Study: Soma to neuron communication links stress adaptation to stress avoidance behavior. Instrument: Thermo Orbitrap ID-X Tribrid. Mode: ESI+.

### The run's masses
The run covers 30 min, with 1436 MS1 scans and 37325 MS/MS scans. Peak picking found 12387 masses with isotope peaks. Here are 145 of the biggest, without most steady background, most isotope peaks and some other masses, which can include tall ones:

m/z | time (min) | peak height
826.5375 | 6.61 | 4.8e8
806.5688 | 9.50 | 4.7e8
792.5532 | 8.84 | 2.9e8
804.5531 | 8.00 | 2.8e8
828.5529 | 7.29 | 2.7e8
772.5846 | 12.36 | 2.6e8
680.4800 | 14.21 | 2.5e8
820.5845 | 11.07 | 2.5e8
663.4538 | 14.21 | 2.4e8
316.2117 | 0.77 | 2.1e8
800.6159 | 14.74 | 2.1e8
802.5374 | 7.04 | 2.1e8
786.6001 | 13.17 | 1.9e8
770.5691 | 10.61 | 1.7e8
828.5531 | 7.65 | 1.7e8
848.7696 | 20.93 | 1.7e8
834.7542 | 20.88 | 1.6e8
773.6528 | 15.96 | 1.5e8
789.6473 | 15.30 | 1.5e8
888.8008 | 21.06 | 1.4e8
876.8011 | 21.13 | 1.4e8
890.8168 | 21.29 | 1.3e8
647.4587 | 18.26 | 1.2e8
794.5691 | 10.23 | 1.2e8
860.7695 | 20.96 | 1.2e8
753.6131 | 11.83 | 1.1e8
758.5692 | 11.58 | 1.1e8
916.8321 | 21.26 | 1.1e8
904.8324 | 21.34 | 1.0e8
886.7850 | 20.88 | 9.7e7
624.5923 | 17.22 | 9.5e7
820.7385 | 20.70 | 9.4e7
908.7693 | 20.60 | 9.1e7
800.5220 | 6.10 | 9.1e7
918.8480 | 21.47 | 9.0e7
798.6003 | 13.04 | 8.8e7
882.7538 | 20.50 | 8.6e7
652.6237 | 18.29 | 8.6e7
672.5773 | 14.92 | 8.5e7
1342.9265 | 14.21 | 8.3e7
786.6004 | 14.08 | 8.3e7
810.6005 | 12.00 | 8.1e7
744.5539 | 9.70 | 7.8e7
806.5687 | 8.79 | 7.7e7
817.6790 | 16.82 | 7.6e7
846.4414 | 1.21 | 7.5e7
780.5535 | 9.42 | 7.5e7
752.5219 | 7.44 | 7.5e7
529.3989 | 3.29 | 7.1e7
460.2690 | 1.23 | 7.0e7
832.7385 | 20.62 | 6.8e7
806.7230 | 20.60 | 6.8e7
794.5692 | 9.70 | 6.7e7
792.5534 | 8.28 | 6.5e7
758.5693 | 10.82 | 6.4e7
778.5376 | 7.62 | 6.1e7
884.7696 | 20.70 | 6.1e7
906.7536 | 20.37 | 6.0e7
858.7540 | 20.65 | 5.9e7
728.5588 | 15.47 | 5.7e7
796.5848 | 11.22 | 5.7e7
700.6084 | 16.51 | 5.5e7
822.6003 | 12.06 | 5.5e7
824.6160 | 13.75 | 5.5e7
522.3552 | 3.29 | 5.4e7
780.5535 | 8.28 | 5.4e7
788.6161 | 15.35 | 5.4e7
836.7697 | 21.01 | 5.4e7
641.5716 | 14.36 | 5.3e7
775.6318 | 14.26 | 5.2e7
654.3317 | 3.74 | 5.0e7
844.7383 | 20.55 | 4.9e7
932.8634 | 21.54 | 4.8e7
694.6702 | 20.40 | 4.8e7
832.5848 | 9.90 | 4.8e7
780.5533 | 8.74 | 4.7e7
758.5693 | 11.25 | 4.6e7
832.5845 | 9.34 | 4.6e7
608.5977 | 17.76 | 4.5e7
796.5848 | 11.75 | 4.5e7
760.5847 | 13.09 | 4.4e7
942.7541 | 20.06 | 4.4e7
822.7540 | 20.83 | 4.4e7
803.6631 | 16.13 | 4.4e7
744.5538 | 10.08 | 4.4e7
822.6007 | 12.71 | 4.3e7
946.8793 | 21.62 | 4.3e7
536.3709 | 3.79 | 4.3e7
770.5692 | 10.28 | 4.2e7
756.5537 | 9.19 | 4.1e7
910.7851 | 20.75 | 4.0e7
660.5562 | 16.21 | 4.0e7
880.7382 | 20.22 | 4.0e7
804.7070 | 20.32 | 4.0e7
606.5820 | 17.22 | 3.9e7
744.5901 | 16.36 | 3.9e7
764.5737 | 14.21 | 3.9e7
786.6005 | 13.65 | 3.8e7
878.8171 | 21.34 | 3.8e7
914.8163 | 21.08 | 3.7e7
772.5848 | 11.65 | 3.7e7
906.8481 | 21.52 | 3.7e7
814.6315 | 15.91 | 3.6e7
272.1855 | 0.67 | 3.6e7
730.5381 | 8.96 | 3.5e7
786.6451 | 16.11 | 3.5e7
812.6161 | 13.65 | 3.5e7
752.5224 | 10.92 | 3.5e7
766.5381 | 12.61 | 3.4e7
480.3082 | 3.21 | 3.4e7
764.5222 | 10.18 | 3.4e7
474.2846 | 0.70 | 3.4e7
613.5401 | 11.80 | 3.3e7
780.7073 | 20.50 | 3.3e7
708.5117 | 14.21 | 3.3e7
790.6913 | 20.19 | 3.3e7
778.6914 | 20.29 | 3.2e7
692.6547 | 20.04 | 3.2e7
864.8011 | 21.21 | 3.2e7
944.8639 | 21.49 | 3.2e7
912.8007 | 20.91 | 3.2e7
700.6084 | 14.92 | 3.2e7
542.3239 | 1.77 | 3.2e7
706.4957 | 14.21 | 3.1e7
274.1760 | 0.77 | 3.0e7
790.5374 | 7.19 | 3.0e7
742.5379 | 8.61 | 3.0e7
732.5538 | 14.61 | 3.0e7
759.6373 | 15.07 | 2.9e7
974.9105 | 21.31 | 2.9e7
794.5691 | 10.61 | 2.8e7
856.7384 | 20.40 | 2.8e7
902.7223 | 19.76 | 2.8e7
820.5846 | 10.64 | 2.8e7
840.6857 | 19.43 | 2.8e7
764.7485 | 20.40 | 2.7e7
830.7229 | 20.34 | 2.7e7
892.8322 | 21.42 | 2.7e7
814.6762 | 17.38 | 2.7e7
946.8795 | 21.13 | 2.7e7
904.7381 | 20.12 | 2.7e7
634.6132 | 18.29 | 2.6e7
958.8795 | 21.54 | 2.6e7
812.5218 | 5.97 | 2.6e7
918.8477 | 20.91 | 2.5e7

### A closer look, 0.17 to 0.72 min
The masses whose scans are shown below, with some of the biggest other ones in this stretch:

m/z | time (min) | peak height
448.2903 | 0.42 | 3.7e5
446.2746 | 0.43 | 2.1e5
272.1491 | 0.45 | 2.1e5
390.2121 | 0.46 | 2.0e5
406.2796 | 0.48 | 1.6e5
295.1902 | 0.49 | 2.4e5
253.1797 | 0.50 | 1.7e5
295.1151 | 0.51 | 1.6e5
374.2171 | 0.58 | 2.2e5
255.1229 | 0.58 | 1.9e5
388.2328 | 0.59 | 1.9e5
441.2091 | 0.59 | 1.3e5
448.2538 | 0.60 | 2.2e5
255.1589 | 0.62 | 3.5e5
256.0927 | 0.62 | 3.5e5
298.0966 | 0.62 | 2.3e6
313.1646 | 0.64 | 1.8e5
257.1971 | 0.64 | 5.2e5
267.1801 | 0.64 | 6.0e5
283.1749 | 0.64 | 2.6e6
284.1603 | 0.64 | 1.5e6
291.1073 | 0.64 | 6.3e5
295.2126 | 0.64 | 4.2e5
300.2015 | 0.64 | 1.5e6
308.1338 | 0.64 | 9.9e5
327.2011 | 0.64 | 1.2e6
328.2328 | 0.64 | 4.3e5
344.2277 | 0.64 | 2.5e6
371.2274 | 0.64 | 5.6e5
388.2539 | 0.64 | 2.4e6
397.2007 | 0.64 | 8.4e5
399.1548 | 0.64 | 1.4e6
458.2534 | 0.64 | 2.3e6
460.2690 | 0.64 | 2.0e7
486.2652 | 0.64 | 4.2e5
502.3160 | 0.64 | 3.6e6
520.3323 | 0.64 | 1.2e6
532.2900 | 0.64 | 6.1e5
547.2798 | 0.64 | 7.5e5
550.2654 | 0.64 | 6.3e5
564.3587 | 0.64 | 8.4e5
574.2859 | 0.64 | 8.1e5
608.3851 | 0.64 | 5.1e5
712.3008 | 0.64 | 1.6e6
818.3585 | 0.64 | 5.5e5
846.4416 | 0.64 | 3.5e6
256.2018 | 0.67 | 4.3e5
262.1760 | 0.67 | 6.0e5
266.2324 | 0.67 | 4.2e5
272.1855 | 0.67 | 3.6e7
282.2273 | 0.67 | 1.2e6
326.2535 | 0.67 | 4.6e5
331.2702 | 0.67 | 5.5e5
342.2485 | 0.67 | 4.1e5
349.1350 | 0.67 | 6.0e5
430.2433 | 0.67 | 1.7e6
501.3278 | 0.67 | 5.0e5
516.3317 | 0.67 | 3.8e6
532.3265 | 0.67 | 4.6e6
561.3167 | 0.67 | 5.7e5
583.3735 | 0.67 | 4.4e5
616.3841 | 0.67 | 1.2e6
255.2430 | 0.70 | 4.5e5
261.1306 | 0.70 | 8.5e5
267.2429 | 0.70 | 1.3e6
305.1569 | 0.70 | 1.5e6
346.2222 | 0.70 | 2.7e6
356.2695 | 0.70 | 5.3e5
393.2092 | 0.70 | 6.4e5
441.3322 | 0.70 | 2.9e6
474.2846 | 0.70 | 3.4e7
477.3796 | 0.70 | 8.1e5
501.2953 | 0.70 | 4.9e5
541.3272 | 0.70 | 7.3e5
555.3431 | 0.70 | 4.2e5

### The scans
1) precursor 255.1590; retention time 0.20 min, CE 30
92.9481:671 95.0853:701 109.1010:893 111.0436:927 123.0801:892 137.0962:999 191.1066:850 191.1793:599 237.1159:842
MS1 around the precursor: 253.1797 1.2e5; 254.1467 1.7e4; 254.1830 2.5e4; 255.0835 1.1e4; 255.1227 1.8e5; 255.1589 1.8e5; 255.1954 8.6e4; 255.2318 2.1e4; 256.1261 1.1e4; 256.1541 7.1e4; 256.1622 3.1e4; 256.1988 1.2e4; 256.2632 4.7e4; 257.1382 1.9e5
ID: Ion formula probably C14H23O4+. Confidence 0.65. The spectrum may be mixed.
Peaks: m/z 95.0853 C7H11+ | m/z 109.1010 C8H13+ | m/z 111.0436 C6H7O2+ | m/z 123.0801 C8H11O+ | m/z 137.0962 C9H13O+ | m/z 191.1066 C12H15O2+

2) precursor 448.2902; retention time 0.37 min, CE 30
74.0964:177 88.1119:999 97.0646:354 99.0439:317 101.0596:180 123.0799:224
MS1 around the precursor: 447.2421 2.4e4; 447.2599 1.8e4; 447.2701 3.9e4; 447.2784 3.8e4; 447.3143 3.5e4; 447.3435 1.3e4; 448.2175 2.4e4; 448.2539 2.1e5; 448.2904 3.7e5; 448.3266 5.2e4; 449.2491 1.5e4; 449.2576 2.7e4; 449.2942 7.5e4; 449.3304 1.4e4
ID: Ion formula probably C22H42NO8+. Confidence 0.51.
Peaks: m/z 74.0964 C4H12N+ | m/z 88.1119 C5H14N+ | m/z 97.0646 C6H9O+ | m/z 99.0439 C5H7O2+ | m/z 101.0596 C5H9O2+ | m/z 123.0799 C8H11O+

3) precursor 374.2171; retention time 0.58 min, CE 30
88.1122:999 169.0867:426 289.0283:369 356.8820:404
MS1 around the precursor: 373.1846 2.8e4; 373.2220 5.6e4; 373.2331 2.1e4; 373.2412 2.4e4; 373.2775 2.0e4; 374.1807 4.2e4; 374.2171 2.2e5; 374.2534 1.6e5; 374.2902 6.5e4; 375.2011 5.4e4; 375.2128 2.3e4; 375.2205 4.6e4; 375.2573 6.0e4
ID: Ion formula probably C18H32NO7+. A better scan would help confirm this. The spectrum may be mixed.

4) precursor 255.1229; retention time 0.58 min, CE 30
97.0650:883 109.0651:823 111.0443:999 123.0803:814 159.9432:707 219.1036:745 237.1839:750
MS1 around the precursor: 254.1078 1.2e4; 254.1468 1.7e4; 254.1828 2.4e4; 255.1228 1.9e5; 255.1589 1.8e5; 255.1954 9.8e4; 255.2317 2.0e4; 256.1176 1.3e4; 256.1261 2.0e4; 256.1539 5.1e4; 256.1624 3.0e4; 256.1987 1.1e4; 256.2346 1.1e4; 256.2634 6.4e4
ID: Ion formula probably C13H19O5+. This ion alone may not settle the call. Confidence 0.81. The spectrum may be mixed.
Peaks: m/z 97.0650 C6H9O+ | m/z 109.0651 C7H9O+ | m/z 111.0443 C6H7O2+ | m/z 123.0803 C8H11O+

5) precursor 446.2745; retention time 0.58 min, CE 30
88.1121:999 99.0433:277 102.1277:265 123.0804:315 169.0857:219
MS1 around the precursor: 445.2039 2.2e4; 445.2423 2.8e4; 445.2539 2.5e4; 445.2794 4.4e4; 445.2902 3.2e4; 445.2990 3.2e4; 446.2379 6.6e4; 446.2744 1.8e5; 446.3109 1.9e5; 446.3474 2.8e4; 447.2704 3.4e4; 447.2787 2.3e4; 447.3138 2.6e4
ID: Ion formula probably C22H40NO8+. A better scan would help confirm this. Confidence 0.83. The spectrum may be mixed.
Peaks: m/z 88.1121 C5H14N+ | m/z 99.0433 C5H7O2+ | m/z 102.1277 C6H16N+ | m/z 123.0804 C8H11O+ | m/z 169.0857 C9H13O3+

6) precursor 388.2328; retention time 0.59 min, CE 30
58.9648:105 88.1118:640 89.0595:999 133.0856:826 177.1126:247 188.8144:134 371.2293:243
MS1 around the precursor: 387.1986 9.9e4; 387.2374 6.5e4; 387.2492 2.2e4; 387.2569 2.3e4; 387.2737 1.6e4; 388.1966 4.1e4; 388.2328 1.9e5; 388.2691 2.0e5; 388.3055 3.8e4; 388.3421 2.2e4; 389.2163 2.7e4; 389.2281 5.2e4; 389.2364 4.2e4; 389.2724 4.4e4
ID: Ion formula probably C19H34NO7+. This ion alone may not settle the call. Confidence 0.87. The spectrum may be mixed.
Peaks: m/z 88.1118 C5H14N+ | m/z 89.0595 C4H9O2+ | m/z 133.0856 C6H13O3+ | m/z 177.1126 C8H17O4+ | m/z 371.2293 C19H33NO6+•

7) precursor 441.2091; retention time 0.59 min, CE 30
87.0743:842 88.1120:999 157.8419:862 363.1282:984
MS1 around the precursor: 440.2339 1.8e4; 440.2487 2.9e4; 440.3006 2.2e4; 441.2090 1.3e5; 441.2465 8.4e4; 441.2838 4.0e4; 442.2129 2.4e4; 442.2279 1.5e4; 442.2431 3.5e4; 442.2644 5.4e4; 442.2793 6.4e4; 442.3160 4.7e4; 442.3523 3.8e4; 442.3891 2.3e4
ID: Ion formula probably C20H34NaO9+. This ion alone may not settle the call. Some main peaks are unassigned, so the spectrum may be mixed. The spectrum may be mixed.

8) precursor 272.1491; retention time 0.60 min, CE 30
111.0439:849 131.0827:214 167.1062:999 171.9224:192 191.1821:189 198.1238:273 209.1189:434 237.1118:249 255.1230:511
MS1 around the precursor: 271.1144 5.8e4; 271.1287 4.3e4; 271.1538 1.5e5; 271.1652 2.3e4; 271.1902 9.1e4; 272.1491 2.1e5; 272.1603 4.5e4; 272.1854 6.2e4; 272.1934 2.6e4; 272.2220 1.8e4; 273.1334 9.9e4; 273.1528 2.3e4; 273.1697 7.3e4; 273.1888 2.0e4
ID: Ion formula probably C13H22NO5+. Confidence 0.83.
Peaks: m/z 111.0439 C6H7O2+ | m/z 167.1062 C10H15O2+ | m/z 237.1118 C13H17O4+ | m/z 255.1230 C13H19O5+

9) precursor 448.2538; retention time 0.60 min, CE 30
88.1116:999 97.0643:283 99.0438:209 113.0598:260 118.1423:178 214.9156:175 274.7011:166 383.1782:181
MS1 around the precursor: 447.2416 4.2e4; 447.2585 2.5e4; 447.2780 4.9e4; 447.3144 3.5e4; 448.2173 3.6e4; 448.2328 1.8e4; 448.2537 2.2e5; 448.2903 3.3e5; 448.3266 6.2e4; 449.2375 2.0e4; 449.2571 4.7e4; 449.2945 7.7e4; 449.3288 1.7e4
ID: Ion formula probably C21H38NO9+. Confidence 0.57. The spectrum may be mixed.
Peaks: m/z 88.1116 C5H14N+ | m/z 97.0643 C6H9O+ | m/z 99.0438 C5H7O2+ | m/z 113.0598 C6H9O2+

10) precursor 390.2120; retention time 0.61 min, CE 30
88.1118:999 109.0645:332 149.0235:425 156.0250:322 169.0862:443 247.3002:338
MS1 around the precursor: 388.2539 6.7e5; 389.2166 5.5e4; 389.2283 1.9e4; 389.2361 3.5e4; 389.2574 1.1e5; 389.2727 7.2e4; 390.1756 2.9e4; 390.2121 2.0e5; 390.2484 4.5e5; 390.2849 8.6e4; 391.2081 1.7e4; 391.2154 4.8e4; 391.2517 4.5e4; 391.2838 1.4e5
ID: Ion formula probably C18H32NO8+. A better scan would help confirm this. Confidence 0.80. The spectrum may be mixed.
Peaks: m/z 109.0645 C7H9O+ | m/z 149.0235 C8H5O3+ | m/z 169.0862 C9H13O3+

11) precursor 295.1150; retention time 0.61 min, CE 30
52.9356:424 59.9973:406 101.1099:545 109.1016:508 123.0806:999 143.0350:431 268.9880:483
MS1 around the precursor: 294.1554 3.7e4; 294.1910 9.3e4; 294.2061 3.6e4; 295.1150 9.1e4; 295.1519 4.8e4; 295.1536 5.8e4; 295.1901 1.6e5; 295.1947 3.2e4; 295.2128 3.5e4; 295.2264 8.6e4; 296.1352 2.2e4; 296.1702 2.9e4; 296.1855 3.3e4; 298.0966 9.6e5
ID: Likely formula C13H20O6 ([M+Na]+, ion C13H20NaO6+). This ion alone may not settle the call. Confidence 0.86. The spectrum may be mixed.
Peaks: m/z 109.1016 C8H13+ | m/z 123.0806 C8H11O+

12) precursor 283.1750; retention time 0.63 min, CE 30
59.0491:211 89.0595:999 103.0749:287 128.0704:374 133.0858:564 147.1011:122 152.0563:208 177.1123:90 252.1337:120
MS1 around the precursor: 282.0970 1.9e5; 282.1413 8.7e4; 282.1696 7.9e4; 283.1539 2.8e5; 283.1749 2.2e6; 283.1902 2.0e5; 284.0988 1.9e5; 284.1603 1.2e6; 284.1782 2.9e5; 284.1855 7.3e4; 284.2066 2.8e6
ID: Ion formula C12H27O7+; adduct and structure open. Confidence 1.00.
Peaks: m/z 59.0491 C3H7O+ | m/z 89.0595 C4H9O2+ | m/z 103.0749 C5H11O2+ | m/z 133.0858 C6H13O3+ | m/z 147.1011 C7H15O3+ | m/z 177.1123 C8H17O4+

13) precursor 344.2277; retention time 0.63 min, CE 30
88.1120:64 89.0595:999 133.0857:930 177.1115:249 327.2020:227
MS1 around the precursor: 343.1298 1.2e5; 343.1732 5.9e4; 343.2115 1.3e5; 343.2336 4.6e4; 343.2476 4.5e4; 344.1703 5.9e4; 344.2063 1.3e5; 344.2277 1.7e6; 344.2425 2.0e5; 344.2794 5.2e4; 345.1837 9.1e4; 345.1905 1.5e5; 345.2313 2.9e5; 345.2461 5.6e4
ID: Best structure, with high confidence: heptaethylene glycol, OCCOCCOCCOCCOCCOCCOCCO (C14H30O8, [M+NH4]+). Confidence 0.95. Class: Organooxygen compounds.
Peaks: m/z 89.0595 C4H9O2+ (*CCOCCO) | m/z 133.0857 C6H13O3+ (*CCOCCOCCO) | m/z 177.1115 C8H17O4+ (*CCOCCOCCOCCO)
Chance of each structure for C14H30O8 [M+NH4]+: heptaethylene glycol, OCCOCCOCCOCCOCCOCCOCCO (95%) | none of these (5%)

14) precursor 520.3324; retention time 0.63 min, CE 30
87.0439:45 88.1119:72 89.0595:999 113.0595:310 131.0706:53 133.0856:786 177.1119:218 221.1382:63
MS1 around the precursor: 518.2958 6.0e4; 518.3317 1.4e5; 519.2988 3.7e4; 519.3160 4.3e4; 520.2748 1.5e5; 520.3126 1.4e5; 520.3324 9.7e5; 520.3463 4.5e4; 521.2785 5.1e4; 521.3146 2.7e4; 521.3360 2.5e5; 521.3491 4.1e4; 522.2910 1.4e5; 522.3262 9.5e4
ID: Ion formula C22H50NO12+; adduct and structure open. Confidence 0.98. Class: Organooxygen compounds.
Peaks: m/z 87.0439 C4H7O2+ | m/z 89.0595 C4H9O2+ | m/z 113.0595 C6H9O2+ | m/z 131.0706 C6H11O3+ | m/z 133.0856 C6H13O3+ | m/z 177.1119 C8H17O4+ | m/z 221.1382 C10H21O5+

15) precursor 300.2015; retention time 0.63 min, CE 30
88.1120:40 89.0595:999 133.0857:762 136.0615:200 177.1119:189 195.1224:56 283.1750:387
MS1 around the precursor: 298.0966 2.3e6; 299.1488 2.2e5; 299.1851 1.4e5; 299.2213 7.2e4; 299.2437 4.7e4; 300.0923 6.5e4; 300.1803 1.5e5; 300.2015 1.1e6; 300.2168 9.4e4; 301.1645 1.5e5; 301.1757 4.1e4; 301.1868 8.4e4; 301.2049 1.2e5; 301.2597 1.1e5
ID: Best structure, with high confidence: Hexaethylene glycol, OCCOCCOCCOCCOCCOCCO (C12H26O7, [M+NH4]+). Confidence 0.93. Class: Organooxygen compounds.
Peaks: m/z 89.0595 C4H9O2+ (*CCOCCO) | m/z 133.0857 C6H13O3+ (*CCOCCOCCO) | m/z 195.1224 C8H19O5+ (*OCCOCCOCCOCCO) | m/z 283.1750 C12H27O7+
Chance of each structure for C12H26O7 [M+NH4]+: Hexaethylene glycol, OCCOCCOCCOCCOCCOCCO (93%) | none of these (7%)

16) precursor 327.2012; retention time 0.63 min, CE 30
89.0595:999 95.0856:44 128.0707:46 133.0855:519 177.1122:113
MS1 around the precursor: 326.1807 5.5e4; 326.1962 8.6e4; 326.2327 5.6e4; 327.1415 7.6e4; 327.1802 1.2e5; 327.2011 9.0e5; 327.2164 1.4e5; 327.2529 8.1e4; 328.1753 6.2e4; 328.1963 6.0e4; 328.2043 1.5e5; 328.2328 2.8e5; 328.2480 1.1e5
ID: Appears at about the same time as scan 13, and together they fit one molecule, C14H30O8, as [M+NH4]+ there and [M+H]+ here. The ion is then C14H31O8+.
Peaks: m/z 89.0595 C4H9O2+ | m/z 95.0856 C7H11+ | m/z 133.0855 C6H13O3+ | m/z 177.1122 C8H17O4+

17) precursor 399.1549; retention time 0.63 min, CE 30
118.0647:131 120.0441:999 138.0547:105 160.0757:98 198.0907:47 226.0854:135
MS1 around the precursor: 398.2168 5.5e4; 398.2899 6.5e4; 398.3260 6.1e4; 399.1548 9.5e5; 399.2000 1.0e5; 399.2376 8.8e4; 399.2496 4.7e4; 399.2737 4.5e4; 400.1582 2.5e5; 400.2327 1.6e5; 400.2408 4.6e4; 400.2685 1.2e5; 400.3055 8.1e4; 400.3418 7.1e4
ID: Tentatively Nc1ccccc1C(=O)OCC1OC(n2ccc3ccccc32)C(O)C(O)C1O (C21H22N2O6, [M+H]+). Confidence 0.65.
Peaks: m/z 118.0647 C8H8N+ | m/z 120.0441 C7H6NO+ | m/z 138.0547 C7H8NO2+ | m/z 160.0757 C10H10NO+ | m/z 198.0907 C13H12NO+ | m/z 226.0854 C14H12NO2+
Chance of each structure for C21H22N2O6 [M+H]+: Nc1ccccc1C(=O)OCC1OC(n2ccc3ccccc32)C(O)C(O)C1O (65%) | none of these (35%)

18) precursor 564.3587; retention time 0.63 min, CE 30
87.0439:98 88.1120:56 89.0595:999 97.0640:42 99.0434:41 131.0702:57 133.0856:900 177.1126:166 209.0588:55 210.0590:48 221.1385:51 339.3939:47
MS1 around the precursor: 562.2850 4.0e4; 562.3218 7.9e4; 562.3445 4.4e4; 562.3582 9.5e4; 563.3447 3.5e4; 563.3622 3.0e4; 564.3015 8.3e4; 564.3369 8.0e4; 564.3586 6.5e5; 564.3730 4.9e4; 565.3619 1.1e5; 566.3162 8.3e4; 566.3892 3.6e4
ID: Ion formula C24H54NO13+; adduct and structure open. Confidence 1.00. Class: Organooxygen compounds.
Peaks: m/z 87.0439 C4H7O2+ | m/z 89.0595 C4H9O2+ | m/z 97.0640 C6H9O+ | m/z 99.0434 C5H7O2+ | m/z 131.0702 C6H11O3+ | m/z 133.0856 C6H13O3+ | m/z 177.1126 C8H17O4+ | m/z 209.0588 C14H9O2+ | m/z 221.1385 C10H21O5+

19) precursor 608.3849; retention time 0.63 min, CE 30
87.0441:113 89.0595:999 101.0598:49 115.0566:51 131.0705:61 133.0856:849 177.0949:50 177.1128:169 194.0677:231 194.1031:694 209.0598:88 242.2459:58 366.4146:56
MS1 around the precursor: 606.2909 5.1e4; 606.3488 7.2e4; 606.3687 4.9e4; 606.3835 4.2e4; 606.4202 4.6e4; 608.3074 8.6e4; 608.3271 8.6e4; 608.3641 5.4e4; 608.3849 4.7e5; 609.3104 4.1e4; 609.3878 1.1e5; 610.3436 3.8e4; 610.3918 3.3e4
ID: Best structure, with high confidence: HO-PEG13-OH, OCCOCCOCCOCCOCCOCCOCCOCCOCCOCCOCCOCCOCCO (C26H54O14, [M+NH4]+). Confidence 0.92. Class: Organooxygen compounds.
Peaks: m/z 87.0441 C4H7O2+ | m/z 89.0595 C4H9O2+ (*CCOCCO) | m/z 101.0598 C5H9O2+ | m/z 131.0705 C6H11O3+ | m/z 133.0856 C6H13O3+ (*CCOCCOCCO) | m/z 177.1128 C8H17O4+ (*CCOCCOCCOCCO) | m/z 209.0598 C14H9O2+
Chance of each structure for C26H54O14 [M+NH4]+: HO-PEG13-OH, OCCOCCOCCOCCOCCOCCOCCOCCOCCOCCOCCOCCOCCO (92%) | none of these (8%)

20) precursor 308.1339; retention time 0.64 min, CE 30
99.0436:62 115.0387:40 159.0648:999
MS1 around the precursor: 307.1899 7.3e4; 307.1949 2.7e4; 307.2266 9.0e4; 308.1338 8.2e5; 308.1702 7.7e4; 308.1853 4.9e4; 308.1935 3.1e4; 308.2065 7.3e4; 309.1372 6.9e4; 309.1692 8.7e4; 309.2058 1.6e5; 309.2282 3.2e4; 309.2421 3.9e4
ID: Likely formula C12H18O8 ([M+NH4]+, ion C12H22NO8+). Confidence 0.99.
Peaks: m/z 99.0436 C5H7O2+ | m/z 115.0387 C5H7O3+ | m/z 159.0648 C7H11O4+
Chance of each structure for C12H18O8 [M+NH4]+: 2,3-diacetyloxypropyl 2-acetyloxypropanoate, CC(=O)OCC(COC(=O)C(C)OC(C)=O)OC(C)=O (11%) | 2-(3-acetyloxypropanoyloxy)ethyl 3-acetyloxypropanoate, CC(=O)OCCC(=O)OCCOC(=O)CCOC(C)=O (8%) | CC(=O)OCC(COC(C)=O)OC(=O)C(C)OC(C)=O (in silico) (3%) | 5-(1,3-diacetyloxypropan-2-yloxy)-5-oxopentanoic acid, CC(=O)OCC(COC(C)=O)OC(=O)CCCC(=O)O (3%) | none of these (75%)

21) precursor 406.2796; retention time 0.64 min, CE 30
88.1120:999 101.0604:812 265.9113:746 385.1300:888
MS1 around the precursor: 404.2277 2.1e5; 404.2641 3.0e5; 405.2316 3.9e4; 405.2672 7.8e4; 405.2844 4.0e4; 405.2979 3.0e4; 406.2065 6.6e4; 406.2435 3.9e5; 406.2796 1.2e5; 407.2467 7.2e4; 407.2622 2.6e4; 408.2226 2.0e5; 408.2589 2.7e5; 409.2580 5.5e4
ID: Ion formula probably C20H40NO7+. A better scan would help confirm this. Confidence 0.86. The spectrum may be mixed.
Peaks: m/z 88.1120 C5H14N+ | m/z 101.0604 C5H9O2+

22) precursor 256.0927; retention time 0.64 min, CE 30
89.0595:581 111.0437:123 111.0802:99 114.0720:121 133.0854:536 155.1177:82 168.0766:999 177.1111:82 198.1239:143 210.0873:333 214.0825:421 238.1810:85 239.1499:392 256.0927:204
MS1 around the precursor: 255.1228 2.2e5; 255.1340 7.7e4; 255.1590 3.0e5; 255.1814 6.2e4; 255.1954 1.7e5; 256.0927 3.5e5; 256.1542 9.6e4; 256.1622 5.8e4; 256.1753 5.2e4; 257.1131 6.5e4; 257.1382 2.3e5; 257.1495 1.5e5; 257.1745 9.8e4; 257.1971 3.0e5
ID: Likely formula C10H13N3O5 ([M+H]+, ion C10H14N3O5+). Confidence 0.97. Class: Carboxylic acids and derivatives.
Peaks: m/z 89.0595 C4H9O2+ | m/z 111.0437 C6H7O2+ | m/z 111.0802 C7H11O+ | m/z 168.0766 C7H10N3O2+ | m/z 210.0873 C9H12N3O3+ | m/z 214.0825 C8H12N3O4+ | m/z 256.0927 C10H14N3O5+ (precursor)

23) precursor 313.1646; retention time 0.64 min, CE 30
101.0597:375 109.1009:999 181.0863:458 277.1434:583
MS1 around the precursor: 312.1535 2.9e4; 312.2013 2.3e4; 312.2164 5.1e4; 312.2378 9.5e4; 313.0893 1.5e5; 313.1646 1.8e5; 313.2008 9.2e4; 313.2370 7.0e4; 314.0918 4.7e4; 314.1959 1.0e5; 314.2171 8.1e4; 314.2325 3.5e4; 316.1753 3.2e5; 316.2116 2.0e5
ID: Ion formula probably C16H25O6+. Confidence 0.64. The spectrum may be mixed.
Peaks: m/z 101.0597 C5H9O2+ | m/z 109.1009 C8H13+ | m/z 181.0863 C10H13O3+ | m/z 277.1434 C16H21O4+

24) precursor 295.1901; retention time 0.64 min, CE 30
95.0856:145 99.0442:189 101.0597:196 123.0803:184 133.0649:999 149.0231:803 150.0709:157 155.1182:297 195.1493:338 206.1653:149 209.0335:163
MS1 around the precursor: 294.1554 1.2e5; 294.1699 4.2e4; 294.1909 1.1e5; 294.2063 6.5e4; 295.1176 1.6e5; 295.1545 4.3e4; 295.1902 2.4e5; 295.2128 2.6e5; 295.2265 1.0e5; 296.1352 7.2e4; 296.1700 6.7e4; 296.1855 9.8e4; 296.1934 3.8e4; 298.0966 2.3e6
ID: Ion formula C17H27O4+; adduct and structure open. A better scan would help confirm this. Confidence 0.96. The spectrum may be mixed.
Peaks: m/z 95.0856 C7H11+ | m/z 99.0442 C5H7O2+ | m/z 101.0597 C5H9O2+ | m/z 123.0803 C8H11O+ | m/z 133.0649 C9H9O+ | m/z 149.0231 C8H5O3+ | m/z 206.1653 C14H22O+•

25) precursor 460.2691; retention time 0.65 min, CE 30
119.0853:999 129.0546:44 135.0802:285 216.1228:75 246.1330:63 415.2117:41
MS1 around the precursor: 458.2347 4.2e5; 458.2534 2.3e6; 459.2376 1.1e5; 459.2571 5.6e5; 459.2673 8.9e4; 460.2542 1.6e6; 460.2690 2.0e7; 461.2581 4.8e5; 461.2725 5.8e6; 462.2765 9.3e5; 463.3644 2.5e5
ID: The ion is best explained as C26H38NO6+.
Peaks: m/z 119.0853 C9H11+ | m/z 129.0546 C6H9O3+ | m/z 135.0802 C9H11O+ | m/z 216.1228 C10H18NO4+ | m/z 246.1330 C11H20NO5+ | m/z 415.2117 C24H31O6+

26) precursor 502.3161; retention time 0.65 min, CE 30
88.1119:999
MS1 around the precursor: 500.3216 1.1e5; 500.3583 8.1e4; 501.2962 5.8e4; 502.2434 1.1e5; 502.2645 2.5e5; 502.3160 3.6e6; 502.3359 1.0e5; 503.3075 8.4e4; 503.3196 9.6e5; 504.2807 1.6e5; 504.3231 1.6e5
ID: Level 4: C29H44NO6+.

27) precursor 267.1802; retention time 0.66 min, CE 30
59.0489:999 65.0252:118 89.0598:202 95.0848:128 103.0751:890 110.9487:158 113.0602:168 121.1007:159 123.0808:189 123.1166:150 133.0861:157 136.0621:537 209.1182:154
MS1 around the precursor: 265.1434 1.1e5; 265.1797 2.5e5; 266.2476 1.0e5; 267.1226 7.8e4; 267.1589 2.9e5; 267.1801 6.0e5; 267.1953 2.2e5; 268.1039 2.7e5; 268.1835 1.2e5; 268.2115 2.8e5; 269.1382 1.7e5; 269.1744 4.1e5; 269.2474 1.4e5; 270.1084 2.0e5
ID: [M+H]+ of C12H26O6, probably 2,5,8,11,14,17-Hexaoxaoctadecane, COCCOCCOCCOCCOCCOC. Confidence 0.86. Class: Organooxygen compounds.
Peaks: m/z 59.0489 C3H7O+ | m/z 89.0598 C4H9O2+ (*COCCOC) | m/z 95.0848 C7H11+ | m/z 103.0751 C5H11O2+ (*CCOCCOC) | m/z 113.0602 C6H9O2+ | m/z 121.1007 C9H13+ | m/z 123.0808 C8H11O+ | m/z 123.1166 C9H15+ | m/z 133.0861 C6H13O3+ (*COCCOCCOC)
Chance of each structure for C12H26O6 [M+H]+: 2,5,8,11,14,17-Hexaoxaoctadecane, COCCOCCOCCOCCOCCOC (86%) | none of these (14%)

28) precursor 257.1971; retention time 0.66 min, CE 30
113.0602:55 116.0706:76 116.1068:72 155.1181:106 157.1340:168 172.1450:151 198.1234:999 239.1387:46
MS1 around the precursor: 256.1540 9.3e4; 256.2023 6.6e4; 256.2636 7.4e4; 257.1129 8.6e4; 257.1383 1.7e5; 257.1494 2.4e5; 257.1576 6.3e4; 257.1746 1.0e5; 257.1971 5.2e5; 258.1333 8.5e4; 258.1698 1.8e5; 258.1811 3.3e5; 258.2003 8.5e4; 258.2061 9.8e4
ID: Ion formula C12H25N4O2+; adduct and structure open. A better scan would help confirm this. Confidence 0.91. The spectrum may be mixed.
Peaks: m/z 113.0602 C6H9O2+ | m/z 116.0706 C5H10NO2+ | m/z 116.1068 C6H14NO+ | m/z 155.1181 C8H15N2O+ | m/z 157.1340 C8H17N2O+ | m/z 172.1450 C8H18N3O+ | m/z 198.1234 C9H16N3O2+

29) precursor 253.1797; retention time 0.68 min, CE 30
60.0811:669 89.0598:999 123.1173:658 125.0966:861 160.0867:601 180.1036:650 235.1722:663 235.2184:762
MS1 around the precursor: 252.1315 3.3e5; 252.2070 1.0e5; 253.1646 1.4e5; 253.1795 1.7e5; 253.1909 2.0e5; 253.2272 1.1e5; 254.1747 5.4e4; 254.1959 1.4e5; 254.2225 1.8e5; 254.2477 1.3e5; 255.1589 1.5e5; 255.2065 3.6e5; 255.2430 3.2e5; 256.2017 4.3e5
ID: Ion formula C15H25O3+; adduct and structure open. The spectrum may be mixed.

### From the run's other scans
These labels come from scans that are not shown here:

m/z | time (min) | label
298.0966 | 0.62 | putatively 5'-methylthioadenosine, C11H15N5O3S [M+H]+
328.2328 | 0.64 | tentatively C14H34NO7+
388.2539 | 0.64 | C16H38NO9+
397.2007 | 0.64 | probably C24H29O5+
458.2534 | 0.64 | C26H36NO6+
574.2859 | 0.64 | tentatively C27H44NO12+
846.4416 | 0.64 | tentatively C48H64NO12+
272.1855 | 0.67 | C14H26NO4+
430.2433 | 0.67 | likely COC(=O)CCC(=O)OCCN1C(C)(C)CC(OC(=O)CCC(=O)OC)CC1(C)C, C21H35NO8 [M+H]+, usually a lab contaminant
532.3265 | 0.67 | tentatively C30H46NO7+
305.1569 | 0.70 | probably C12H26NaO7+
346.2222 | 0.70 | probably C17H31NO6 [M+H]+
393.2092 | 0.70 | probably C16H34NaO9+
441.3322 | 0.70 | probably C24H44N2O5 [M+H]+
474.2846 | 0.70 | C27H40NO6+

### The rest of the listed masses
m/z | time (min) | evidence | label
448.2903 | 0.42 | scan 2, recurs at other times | tentatively C22H42NO8+ (perhaps background, or a peak's tail)
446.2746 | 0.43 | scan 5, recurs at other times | tentatively C22H40NO8+ (the spectrum may be mixed) (perhaps background, or a peak's tail)
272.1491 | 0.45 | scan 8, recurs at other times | tentatively C13H22NO5+ (perhaps background, or a peak's tail)
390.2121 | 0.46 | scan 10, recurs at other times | tentatively C18H32NO8+ (the spectrum may be mixed) (perhaps background, or a peak's tail)
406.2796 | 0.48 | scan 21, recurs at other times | tentatively C20H40NO7+ (the spectrum may be mixed) (perhaps background, or a peak's tail)
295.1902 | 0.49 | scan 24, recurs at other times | probably C17H27O4+ (the spectrum may be mixed) (perhaps background, or a peak's tail)
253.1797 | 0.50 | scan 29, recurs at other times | probably C15H25O3+ (the spectrum may be mixed) (perhaps background, or a peak's tail)
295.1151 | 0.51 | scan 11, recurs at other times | probably C13H20O6 [M+Na]+ (the spectrum may be mixed) (perhaps background, or a peak's tail)
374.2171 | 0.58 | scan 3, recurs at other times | tentatively C18H32NO7+ (the spectrum may be mixed) (perhaps background, or a peak's tail)
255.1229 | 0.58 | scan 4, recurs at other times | tentatively C13H19O5+ (the spectrum may be mixed) (perhaps background, or a peak's tail)
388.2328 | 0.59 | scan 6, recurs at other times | tentatively C19H34NO7+ (the spectrum may be mixed) (perhaps background, or a peak's tail)
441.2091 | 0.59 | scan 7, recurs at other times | tentatively C20H34NaO9+ (the spectrum may be mixed) (perhaps background, or a peak's tail)
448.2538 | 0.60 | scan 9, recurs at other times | tentatively C21H38NO9+ (the spectrum may be mixed) (perhaps background, or a peak's tail)
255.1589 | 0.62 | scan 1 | tentatively C14H23O4+ (the spectrum may be mixed)
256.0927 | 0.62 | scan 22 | probably C10H13N3O5 [M+H]+
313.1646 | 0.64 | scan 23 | tentatively C16H25O6+ (the spectrum may be mixed)
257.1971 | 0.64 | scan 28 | probably C12H25N4O2+ (the spectrum may be mixed)
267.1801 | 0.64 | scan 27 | likely 2,5,8,11,14,17-Hexaoxaoctadecane, C12H26O6 [M+H]+, usually a lab contaminant
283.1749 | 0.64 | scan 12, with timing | probably [M+H]+ of the molecule that gives 300.2015 (Hexaethylene glycol), usually a lab contaminant
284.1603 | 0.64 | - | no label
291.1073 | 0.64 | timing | probably [M+H]+ of the molecule that gives 308.1338 (C12H18O8)
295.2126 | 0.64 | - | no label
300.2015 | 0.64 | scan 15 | Hexaethylene glycol, C12H26O7 [M+NH4]+, usually a lab contaminant
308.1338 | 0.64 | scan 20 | probably C12H18O8 [M+NH4]+
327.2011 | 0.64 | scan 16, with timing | probably [M+H]+ of the molecule that gives 344.2277 (heptaethylene glycol), usually a lab contaminant
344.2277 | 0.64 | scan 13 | heptaethylene glycol, C14H30O8 [M+NH4]+, usually a lab contaminant
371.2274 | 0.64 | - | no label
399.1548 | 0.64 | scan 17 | tentatively Nc1ccccc1C(=O)OCC1OC(n2ccc3ccccc32)C(O)C(O)C1O, C21H22N2O6 [M+H]+
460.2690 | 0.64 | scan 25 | C26H38NO6+
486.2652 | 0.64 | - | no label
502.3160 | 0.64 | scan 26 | C29H44NO6+
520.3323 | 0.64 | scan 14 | C22H50NO12+
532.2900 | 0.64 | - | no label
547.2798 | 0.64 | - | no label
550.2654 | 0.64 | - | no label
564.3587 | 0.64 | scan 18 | C24H54NO13+
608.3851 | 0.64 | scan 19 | HO-PEG13-OH, C26H54O14 [M+NH4]+, usually a lab contaminant
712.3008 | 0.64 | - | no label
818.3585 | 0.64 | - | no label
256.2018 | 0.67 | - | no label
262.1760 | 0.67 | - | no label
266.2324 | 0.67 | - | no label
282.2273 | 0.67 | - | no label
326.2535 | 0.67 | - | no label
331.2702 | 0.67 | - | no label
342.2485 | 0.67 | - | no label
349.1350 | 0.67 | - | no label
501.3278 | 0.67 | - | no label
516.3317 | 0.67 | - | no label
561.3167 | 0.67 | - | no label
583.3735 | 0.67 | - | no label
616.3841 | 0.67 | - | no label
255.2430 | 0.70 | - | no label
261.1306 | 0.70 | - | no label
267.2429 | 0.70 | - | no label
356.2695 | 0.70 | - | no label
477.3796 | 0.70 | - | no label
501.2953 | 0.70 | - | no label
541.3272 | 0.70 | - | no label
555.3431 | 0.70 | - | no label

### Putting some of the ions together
- At 0.64 min, 2 masses probably come from one molecule, heptaethylene glycol (C14H30O8), usually a lab contaminant: 344.2277 [M+NH4]+ and 327.2011 [M+H]+.
- At 0.64 min, 2 masses probably come from one molecule, Hexaethylene glycol (C12H26O7), usually a lab contaminant: 300.2015 [M+NH4]+ and 283.1749 [M+H]+.
- At 0.64 min, 2 masses probably come from one molecule, C12H18O8: 308.1338 [M+NH4]+ and 291.1073 [M+H]+.